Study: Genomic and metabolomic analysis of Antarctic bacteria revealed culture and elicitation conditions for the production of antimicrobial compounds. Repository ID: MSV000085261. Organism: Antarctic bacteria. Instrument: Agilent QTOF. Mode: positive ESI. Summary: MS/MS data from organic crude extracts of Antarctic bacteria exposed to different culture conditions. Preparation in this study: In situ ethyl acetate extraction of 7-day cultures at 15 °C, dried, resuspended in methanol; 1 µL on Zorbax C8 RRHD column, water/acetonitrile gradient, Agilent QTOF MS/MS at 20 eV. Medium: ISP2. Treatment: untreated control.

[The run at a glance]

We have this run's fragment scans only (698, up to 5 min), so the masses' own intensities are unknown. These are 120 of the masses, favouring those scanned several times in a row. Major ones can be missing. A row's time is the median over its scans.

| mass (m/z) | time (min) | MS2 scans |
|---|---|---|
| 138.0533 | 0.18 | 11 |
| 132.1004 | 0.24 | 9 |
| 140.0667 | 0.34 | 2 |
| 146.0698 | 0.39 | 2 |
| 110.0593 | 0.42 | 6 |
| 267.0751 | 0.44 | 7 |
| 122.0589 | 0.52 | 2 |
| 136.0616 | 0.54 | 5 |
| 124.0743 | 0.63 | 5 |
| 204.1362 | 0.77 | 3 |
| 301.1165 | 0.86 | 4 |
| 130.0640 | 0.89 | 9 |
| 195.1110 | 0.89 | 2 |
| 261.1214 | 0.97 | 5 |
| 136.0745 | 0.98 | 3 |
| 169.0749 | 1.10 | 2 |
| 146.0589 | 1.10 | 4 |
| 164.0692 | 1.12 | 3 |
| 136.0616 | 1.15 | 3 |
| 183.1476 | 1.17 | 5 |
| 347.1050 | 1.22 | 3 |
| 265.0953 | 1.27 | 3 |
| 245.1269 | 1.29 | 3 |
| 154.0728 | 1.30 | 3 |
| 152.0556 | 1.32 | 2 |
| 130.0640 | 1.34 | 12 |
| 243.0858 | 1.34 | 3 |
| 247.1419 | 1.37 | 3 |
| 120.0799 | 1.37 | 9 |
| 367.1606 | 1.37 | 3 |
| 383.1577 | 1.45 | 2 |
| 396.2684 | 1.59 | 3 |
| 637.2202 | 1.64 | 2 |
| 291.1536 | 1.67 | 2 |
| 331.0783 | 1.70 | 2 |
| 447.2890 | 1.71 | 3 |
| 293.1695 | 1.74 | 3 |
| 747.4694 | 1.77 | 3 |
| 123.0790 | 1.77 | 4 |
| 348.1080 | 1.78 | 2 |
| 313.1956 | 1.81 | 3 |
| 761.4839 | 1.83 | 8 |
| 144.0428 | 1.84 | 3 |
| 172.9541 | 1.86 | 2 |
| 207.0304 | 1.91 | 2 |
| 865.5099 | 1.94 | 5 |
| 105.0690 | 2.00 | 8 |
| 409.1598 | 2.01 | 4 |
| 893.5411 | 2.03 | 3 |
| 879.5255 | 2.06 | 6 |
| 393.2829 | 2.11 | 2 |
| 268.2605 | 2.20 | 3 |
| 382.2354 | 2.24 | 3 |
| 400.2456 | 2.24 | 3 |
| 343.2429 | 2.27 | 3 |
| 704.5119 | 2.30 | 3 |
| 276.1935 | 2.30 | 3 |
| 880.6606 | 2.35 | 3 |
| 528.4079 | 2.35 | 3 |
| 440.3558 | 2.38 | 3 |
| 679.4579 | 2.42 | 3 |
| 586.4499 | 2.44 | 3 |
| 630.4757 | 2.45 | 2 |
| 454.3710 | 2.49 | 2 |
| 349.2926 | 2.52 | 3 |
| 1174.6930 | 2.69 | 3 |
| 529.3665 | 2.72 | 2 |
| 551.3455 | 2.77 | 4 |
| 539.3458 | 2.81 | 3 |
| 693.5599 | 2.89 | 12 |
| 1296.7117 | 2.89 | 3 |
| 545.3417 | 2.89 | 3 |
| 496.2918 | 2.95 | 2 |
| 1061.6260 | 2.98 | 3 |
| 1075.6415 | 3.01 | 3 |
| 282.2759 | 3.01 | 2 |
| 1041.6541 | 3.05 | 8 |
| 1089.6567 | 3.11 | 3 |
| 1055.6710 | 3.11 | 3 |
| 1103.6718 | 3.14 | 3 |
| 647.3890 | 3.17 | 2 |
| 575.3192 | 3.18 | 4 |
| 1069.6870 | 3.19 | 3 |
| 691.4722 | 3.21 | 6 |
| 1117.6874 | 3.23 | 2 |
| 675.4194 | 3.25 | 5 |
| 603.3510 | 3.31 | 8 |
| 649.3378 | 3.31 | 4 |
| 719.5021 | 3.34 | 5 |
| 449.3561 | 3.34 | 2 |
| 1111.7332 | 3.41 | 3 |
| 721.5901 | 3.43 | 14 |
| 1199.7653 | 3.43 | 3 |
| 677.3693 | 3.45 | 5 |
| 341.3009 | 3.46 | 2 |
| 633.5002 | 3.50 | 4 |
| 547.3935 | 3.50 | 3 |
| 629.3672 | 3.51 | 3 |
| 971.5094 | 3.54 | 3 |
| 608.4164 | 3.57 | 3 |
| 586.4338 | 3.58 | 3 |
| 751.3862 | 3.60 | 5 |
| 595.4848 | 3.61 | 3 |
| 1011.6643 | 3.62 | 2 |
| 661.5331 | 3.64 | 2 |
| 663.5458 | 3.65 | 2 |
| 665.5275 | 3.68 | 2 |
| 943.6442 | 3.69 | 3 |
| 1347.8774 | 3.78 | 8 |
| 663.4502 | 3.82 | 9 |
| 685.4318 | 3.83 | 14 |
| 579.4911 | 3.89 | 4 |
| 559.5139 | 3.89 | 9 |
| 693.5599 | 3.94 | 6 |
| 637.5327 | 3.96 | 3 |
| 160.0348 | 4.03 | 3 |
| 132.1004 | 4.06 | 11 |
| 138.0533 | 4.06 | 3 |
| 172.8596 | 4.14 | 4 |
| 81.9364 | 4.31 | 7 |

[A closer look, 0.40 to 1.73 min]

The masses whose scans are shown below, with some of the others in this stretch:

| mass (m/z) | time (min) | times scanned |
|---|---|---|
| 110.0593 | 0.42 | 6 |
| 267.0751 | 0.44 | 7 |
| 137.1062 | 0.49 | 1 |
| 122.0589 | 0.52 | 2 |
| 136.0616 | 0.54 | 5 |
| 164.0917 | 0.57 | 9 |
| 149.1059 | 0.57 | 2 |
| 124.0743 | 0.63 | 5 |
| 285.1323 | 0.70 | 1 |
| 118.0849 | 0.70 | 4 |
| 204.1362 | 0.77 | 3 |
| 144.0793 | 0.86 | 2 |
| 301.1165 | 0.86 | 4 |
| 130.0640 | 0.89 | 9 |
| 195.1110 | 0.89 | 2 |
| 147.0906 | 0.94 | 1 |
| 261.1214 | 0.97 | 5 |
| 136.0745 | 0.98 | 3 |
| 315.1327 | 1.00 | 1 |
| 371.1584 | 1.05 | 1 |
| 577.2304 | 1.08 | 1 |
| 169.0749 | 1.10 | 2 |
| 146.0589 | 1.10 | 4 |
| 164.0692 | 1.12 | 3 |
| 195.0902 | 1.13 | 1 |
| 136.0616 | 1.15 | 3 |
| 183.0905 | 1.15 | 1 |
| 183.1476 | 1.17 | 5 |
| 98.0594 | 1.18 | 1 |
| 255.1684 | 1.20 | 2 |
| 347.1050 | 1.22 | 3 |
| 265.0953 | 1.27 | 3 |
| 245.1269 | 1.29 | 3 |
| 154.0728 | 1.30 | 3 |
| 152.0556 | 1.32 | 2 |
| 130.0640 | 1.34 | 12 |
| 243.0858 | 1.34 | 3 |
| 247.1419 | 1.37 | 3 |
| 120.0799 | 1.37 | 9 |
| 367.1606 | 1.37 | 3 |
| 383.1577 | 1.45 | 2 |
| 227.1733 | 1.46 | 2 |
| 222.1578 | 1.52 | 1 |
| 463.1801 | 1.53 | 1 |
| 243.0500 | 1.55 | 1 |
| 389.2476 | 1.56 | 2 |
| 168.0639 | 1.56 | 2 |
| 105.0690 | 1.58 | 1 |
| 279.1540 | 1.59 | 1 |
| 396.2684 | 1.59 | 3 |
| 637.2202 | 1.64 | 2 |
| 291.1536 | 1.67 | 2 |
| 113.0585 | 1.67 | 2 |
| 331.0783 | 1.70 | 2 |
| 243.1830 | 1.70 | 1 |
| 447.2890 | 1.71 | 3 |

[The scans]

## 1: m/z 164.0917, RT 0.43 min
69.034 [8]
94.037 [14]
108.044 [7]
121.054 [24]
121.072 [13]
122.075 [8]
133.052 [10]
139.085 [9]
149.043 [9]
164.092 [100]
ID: Ion formula probably C7H10N5+.

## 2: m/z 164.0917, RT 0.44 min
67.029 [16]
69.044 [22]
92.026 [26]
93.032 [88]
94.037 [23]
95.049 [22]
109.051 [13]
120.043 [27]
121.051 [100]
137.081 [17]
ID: [M+H]+ of C7H9N5, probably 6-dimethylaminopurine, CN(C)c1ncnc2nc[nH]c12.
Peaks:
  m/z 137.081 C6H9N4+
  m/z 121.051 C5H5N4+
  m/z 109.051 C4H5N4+
  m/z 69.044 C3H5N2+
  m/z 67.029 C3H3N2+
Structure candidates for C7H9N5 [M+H]+, most likely first:
  78% 6-dimethylaminopurine, CN(C)c1ncnc2nc[nH]c12
  22% something else

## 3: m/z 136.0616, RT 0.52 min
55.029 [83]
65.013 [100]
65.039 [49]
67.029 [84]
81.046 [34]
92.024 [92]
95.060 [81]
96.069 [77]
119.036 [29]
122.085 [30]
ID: The ion is C5H6N5+.
Peaks:
  m/z 119.036 C5H3N4+
  m/z 92.024 C4H2N3+
  m/z 81.046 C4H5N2+
  m/z 67.029 C3H3N2+
  m/z 65.013 C3HN2+
  m/z 55.029 C2H3N2+

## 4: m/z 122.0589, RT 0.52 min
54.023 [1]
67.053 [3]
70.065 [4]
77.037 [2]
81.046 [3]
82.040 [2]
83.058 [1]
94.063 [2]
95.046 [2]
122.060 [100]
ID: Likely formula C7H7NO ([M+H]+, ion C7H8NO+).

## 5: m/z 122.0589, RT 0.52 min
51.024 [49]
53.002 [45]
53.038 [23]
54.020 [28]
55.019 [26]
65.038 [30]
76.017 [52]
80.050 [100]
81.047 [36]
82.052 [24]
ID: Likely formula C7H7NO ([M+H]+, ion C7H8NO+).
Peaks:
  m/z 80.050 C5H6N+
  m/z 65.038 C5H5+
  m/z 55.019 C3H3O+
  m/z 53.038 C4H5+
  m/z 53.002 C3HO+
  m/z 51.024 C4H3+
Structure candidates for C7H7NO [M+H]+, most likely first:
  25% 3-acetylpyridine, CC(=O)c1cccnc1
  15% 2-Acetylpyridine, CC(=O)c1ccccn1
  3% 2-methylidene-3H-pyrrolo[2,1-b][1,3]oxazole, C=C1Cn2cccc2O1
  57% something else

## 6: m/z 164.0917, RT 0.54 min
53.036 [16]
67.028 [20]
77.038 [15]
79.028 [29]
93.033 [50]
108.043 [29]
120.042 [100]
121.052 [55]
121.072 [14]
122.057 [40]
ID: Tentatively 6-dimethylaminopurine, CN(C)c1ncnc2nc[nH]c12 (C7H9N5, [M+H]+). Likely class: Imidazopyrimidines.
Peaks:
  m/z 121.052 C5H5N4+
  m/z 79.028 C4H3N2+
  m/z 67.028 C3H3N2+
Structure candidates for C7H9N5 [M+H]+, most likely first:
  58% 6-dimethylaminopurine, CN(C)c1ncnc2nc[nH]c12
  42% something else

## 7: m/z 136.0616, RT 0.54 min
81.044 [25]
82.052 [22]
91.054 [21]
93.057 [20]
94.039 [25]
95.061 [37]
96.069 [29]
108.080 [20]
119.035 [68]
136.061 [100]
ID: Ion formula probably C5H6N5+.

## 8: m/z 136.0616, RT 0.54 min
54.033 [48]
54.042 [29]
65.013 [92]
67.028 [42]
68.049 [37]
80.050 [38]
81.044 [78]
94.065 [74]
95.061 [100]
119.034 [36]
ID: The ion is C5H6N5+.

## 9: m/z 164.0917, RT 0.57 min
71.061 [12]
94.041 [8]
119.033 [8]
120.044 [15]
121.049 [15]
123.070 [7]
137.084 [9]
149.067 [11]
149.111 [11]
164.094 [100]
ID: Tentatively 6-dimethylaminopurine, CN(C)c1ncnc2nc[nH]c12 (C7H9N5, [M+H]+).

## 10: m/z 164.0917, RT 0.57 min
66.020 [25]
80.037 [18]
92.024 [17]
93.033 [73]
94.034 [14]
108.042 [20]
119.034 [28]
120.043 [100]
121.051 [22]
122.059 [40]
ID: Tentatively 6-dimethylaminopurine, CN(C)c1ncnc2nc[nH]c12 (C7H9N5, [M+H]+). Likely class: Imidazopyrimidines.
Peaks:
  m/z 121.051 C5H5N4+
  m/z 119.034 C5H3N4+
  m/z 92.024 C4H2N3+
Structure candidates for C7H9N5 [M+H]+, most likely first:
  58% 6-dimethylaminopurine, CN(C)c1ncnc2nc[nH]c12
  42% something else

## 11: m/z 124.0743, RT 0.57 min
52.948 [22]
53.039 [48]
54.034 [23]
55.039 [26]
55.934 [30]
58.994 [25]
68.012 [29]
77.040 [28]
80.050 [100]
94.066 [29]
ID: Likely formula C7H9NO ([M+H]+, ion C7H10NO+).
Peaks:
  m/z 94.066 C6H8N+
  m/z 80.050 C5H6N+
  m/z 77.040 C6H5+
  m/z 68.012 C3H2NO+
  m/z 54.034 C3H4N+
  m/z 53.039 C4H5+
Structure candidates for C7H9NO [M+H]+, most likely first:
  14% 4-amino-2-methylphenol, Cc1cc(N)ccc1O
  86% something else

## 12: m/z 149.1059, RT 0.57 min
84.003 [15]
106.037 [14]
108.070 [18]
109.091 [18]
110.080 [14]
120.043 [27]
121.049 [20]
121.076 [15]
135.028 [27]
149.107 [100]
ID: Ion formula probably C9H13N2+. A better scan would help confirm this. Much of the strong signal is not assigned to this ion.

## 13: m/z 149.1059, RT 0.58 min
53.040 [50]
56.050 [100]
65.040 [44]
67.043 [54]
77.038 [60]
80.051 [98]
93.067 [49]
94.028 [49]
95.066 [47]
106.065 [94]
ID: Ion formula probably C9H13N2+. Much of the strong signal is not assigned to this ion.

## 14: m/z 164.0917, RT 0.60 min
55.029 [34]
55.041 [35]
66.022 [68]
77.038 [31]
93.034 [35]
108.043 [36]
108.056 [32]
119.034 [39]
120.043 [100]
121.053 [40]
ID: [M+H]+ of C7H9N5, probably 6-dimethylaminopurine, CN(C)c1ncnc2nc[nH]c12.
Peaks:
  m/z 119.034 C5H3N4+
  m/z 108.056 C5H6N3+
  m/z 55.029 C2H3N2+
Structure candidates for C7H9N5 [M+H]+, most likely first:
  88% 6-dimethylaminopurine, CN(C)c1ncnc2nc[nH]c12
  12% something else

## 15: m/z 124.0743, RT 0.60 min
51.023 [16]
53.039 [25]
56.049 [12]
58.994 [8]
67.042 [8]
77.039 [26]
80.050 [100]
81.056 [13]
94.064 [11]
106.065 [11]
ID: Likely formula C7H9NO ([M+H]+, ion C7H10NO+). A better scan would help confirm this.
Peaks:
  m/z 106.065 C7H8N+
  m/z 94.064 C6H8N+
  m/z 80.050 C5H6N+
  m/z 77.039 C6H5+
  m/z 56.049 C3H6N+
  m/z 53.039 C4H5+
  m/z 51.023 C4H3+
Structure candidates for C7H9NO [M+H]+, most likely first:
  15% 3,5-dimethyl-3H-pyridin-4-one, CC1=CN=CC(C)C1=O
  11% 2,3-dimethyl-3H-pyridin-4-one, CC1=NC=CC(=O)C1C
  10% 2,4-dimethyl-2H-pyridin-3-one, CC1=CC=NC(C)C1=O
  64% something else

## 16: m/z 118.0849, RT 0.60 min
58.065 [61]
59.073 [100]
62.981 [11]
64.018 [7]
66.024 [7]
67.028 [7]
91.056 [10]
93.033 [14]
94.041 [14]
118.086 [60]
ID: The ion is C5H12NO2+. Likely class: Carboxylic acids and derivatives.
Peaks:
  m/z 118.086 precursor
  m/z 58.065 C3H8N+

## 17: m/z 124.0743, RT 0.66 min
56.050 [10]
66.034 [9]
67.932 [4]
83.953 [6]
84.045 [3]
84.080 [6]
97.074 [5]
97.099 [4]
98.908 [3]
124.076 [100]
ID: Ion formula probably C7H10NO+.

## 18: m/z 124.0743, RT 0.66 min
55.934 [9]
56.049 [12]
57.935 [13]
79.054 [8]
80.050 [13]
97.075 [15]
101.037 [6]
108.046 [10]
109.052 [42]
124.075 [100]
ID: Likely formula C7H9NO ([M+H]+, ion C7H10NO+).
Peaks:
  m/z 124.075 precursor
  m/z 80.050 C5H6N+
  m/z 79.054 C6H7+
  m/z 56.049 C3H6N+
Structure candidates for C7H9NO [M+H]+, most likely first:
  10% 2-Amino-4-methylphenol, Cc1ccc(O)c(N)c1
  5% 5-Amino-2-methylphenol, Cc1ccc(N)cc1O
  4% 4-amino-2-methylphenol, Cc1cc(N)ccc1O
  81% something else

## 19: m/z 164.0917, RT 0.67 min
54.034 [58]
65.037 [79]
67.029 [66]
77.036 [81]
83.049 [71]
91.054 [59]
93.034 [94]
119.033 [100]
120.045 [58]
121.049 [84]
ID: Tentatively 6-dimethylaminopurine, CN(C)c1ncnc2nc[nH]c12 (C7H9N5, [M+H]+).

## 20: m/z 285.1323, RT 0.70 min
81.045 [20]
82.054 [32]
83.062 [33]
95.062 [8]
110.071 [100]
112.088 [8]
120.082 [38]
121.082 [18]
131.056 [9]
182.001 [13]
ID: Ion formula probably C15H17N4O2+. Likely class: Carboxylic acids and derivatives.
Peaks:
  m/z 120.082 C8H10N+
  m/z 110.071 C5H8N3+
  m/z 83.062 C4H7N2+
  m/z 81.045 C4H5N2+
Structure candidates for C15H16N4O2 [M+H]+, most likely first:
  43% CYCLO(-HIS-PHE), O=C1NC(Cc2cnc[nH]2)C(=O)NC1Cc1ccccc1
  57% something else

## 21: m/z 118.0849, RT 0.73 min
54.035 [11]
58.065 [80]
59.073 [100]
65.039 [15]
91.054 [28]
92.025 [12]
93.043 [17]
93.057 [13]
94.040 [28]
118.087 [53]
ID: The ion is C5H12NO2+. Likely class: Carboxylic acids and derivatives.
Peaks:
  m/z 118.087 precursor
  m/z 65.039 C5H5+
  m/z 58.065 C3H8N+
  m/z 54.035 C3H4N+

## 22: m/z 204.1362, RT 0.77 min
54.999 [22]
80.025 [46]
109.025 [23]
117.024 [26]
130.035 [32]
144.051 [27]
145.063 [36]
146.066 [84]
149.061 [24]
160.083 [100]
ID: Losses from the precursor: C3H9N to 145.063.

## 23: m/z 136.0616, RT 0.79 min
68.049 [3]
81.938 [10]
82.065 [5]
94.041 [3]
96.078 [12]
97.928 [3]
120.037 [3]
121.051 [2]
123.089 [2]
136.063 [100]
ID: By mass alone: 82.065 C5H8N+.

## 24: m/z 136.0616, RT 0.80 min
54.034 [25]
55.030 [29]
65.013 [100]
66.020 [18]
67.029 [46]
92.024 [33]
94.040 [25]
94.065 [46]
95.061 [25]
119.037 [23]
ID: The ion is C5H6N5+.
Peaks:
  m/z 94.040 C4H4N3+
  m/z 92.024 C4H2N3+
  m/z 67.029 C3H3N2+
  m/z 65.013 C3HN2+
  m/z 55.030 C2H3N2+
  m/z 54.034 C3H4N+

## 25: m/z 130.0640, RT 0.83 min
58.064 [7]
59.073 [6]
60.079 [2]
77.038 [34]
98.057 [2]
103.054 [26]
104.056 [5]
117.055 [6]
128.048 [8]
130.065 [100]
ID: Likely formula C9H7N ([M+H]+, ion C9H8N+).
Peaks:
  m/z 130.065 precursor
  m/z 103.054 C8H7+
  m/z 77.038 C6H5+
Structure candidates, most likely first:
  31% Isoquinoline, c1ccc2cnccc2c1 as [M+H]+
  8% Quinoline, c1ccc2ncccc2c1 as [M+H]+
  7% Indole-3-carbinol, OCc1c[nH]c2ccccc12 as [M+H-H2O]+
  54% something else

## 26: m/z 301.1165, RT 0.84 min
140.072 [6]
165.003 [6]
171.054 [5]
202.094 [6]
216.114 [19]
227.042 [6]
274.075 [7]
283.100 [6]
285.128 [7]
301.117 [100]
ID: Ion formula probably C16H17N2O4+. A better scan would help confirm this.

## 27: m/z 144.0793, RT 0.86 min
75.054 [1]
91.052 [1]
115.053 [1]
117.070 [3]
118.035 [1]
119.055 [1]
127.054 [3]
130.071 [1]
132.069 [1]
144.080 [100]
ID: The ion is C10H10N+. Likely class: Naphthalenes.
Peaks:
  m/z 144.080 precursor
  m/z 127.054 C10H7+
  m/z 117.070 C9H9+
  m/z 115.053 C9H7+
  m/z 91.052 C7H7+

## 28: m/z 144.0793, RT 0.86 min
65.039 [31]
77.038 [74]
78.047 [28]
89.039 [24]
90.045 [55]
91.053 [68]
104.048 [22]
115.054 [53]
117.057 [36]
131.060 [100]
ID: Ion formula probably C10H10N+. A better scan would help confirm this.
Peaks:
  m/z 115.054 C9H7+
  m/z 104.048 C7H6N+
  m/z 91.053 C7H7+
  m/z 89.039 C7H5+
  m/z 77.038 C6H5+
  m/z 65.039 C5H5+

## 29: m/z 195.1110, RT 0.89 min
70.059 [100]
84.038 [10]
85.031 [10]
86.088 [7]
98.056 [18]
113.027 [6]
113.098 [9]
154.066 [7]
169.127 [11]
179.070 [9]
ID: Ion formula probably C10H15N2O2+. A better scan would help confirm this. Much of the strong signal is not assigned to this ion.

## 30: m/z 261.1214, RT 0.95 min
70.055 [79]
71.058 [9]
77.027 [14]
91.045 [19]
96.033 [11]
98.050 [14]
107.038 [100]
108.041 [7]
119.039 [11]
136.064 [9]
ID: The ion is C14H17N2O3+. A better scan would help confirm this. Much of the strong signal is not assigned to this ion.

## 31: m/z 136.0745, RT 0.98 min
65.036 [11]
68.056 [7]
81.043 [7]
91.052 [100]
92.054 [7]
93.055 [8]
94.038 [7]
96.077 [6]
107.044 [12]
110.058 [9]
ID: The ion is C8H10NO+. Much of the strong signal is not assigned to this ion.

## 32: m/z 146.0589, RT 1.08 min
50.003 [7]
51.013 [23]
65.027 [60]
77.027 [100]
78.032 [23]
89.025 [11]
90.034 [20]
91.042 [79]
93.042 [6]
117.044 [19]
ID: Ion formula probably C9H8NO+. A better scan would help confirm this.
Peaks:
  m/z 90.034 C6H4N+
  m/z 50.003 C3N+

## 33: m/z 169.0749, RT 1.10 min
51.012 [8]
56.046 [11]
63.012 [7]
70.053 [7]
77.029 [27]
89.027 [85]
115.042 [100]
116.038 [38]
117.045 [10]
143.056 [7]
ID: Likely formula C11H8N2 ([M+H]+, ion C11H9N2+). A better scan would help confirm this.
Structure candidates for C11H8N2 [M+H]+, most likely first:
  35% Norharman, c1ccc2c(c1)[nH]c1cnccc12
  4% 5-Carboline, c1ccc2c(c1)[nH]c1ccncc12
  4% Carboline, c1ccc2c(c1)[nH]c1ncccc12
  3% N#CC1C2=CC=NC2=CC2=CCC21
  54% something else

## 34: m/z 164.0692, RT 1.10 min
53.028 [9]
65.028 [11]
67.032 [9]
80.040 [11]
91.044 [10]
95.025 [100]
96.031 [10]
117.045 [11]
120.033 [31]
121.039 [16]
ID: Ion formula probably C9H10NO2+. A better scan would help confirm this. Much of the strong signal is not assigned to this ion.

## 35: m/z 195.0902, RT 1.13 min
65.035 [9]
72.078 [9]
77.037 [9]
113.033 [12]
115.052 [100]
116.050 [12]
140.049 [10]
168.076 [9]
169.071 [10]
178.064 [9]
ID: Ion formula probably C13H11N2+. A better scan would help confirm this. Much of the strong signal is not assigned to this ion.

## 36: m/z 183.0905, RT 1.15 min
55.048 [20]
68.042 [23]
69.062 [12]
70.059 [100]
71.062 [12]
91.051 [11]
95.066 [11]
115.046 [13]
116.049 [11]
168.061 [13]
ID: The ion is C12H11N2+. A better scan would help confirm this. Much of the strong signal is not assigned to this ion.

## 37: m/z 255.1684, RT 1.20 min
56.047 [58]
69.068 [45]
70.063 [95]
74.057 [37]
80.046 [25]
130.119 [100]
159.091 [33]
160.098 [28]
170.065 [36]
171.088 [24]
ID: The ion is C13H23N2O3+. A better scan would help confirm this.

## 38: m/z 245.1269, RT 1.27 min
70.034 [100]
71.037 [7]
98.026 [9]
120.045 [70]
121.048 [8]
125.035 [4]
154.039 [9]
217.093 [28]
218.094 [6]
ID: Ion formula probably C14H17N2O2+. A better scan would help confirm this.

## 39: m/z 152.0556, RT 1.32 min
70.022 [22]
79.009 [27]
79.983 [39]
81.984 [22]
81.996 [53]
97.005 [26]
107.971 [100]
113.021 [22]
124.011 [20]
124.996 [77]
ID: Ion formula probably C5H6N5O+. A better scan would help confirm this.

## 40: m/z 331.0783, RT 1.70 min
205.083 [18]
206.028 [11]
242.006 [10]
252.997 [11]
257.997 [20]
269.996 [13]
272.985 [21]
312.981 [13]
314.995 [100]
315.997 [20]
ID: Ion formula probably C17H15O7+. A better scan would help confirm this. Much of the strong signal is not assigned to this ion.

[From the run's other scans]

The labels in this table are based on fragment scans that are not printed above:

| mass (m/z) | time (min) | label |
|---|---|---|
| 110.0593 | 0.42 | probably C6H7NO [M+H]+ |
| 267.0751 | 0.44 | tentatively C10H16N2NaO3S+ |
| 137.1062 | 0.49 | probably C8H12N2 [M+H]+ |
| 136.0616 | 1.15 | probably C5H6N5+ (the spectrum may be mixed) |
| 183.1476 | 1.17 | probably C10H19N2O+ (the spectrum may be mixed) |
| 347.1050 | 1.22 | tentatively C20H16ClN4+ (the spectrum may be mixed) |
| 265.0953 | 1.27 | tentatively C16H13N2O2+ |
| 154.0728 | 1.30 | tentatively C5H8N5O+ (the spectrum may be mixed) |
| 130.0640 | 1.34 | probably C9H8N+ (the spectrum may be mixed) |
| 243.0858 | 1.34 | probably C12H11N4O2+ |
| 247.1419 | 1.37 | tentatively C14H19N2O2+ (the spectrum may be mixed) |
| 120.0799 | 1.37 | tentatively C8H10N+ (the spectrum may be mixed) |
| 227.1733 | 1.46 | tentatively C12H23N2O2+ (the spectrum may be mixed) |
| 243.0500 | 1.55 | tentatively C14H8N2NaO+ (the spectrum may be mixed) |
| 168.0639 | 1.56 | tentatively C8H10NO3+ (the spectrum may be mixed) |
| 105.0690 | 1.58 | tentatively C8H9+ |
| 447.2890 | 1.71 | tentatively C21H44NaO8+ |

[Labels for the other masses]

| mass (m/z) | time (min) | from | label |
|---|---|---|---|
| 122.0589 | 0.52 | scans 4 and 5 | probably C7H7NO [M+H]+ |
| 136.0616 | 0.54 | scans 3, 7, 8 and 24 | C5H6N5+ |
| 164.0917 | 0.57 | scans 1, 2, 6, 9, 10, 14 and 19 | likely 6-dimethylaminopurine, C7H9N5 [M+H]+ |
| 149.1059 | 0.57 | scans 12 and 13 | tentatively C9H13N2+ (the spectrum may be mixed) |
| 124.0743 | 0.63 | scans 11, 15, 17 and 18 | probably C7H9NO [M+H]+ |
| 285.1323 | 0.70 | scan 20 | tentatively C15H17N4O2+ |
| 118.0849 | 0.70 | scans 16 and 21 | C5H12NO2+ |
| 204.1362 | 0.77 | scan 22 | unknown |
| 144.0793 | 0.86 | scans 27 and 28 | C10H10N+ |
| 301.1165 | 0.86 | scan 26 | tentatively C16H17N2O4+ |
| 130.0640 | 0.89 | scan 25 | probably C9H7N [M+H]+ |
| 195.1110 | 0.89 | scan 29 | tentatively C10H15N2O2+ (the spectrum may be mixed) |
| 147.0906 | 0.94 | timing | probably [M+NH4]+ of the molecule that gives 130.0640 (C9H7N) |
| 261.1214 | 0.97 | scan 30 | probably C14H17N2O3+ (the spectrum may be mixed) |
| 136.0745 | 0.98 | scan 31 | probably C8H10NO+ (the spectrum may be mixed) |
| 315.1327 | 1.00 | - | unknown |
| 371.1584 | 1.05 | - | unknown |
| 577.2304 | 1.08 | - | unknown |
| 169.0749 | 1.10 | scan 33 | probably C11H8N2 [M+H]+ |
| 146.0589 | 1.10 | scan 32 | tentatively C9H8NO+ |
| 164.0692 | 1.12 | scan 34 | tentatively C9H10NO2+ (the spectrum may be mixed) |
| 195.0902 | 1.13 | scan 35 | tentatively C13H11N2+ (the spectrum may be mixed) |
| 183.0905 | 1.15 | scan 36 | probably C12H11N2+ (the spectrum may be mixed) |
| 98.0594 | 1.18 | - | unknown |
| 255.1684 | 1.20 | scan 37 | probably C13H23N2O3+ |
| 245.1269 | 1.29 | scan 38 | tentatively C14H17N2O2+ |
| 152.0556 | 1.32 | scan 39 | tentatively C5H6N5O+ |
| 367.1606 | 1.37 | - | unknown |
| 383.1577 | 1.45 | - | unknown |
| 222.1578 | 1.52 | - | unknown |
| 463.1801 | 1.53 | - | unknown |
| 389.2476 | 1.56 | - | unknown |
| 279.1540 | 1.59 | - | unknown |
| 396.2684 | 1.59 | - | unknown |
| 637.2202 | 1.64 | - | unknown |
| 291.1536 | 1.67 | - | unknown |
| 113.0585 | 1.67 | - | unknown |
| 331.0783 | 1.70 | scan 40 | tentatively C17H15O7+ (the spectrum may be mixed) |
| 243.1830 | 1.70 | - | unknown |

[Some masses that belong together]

- At 0.89 min, 2 masses probably come from one molecule, C9H7N: 130.0640 [M+H]+ and 147.0906 [M+NH4]+.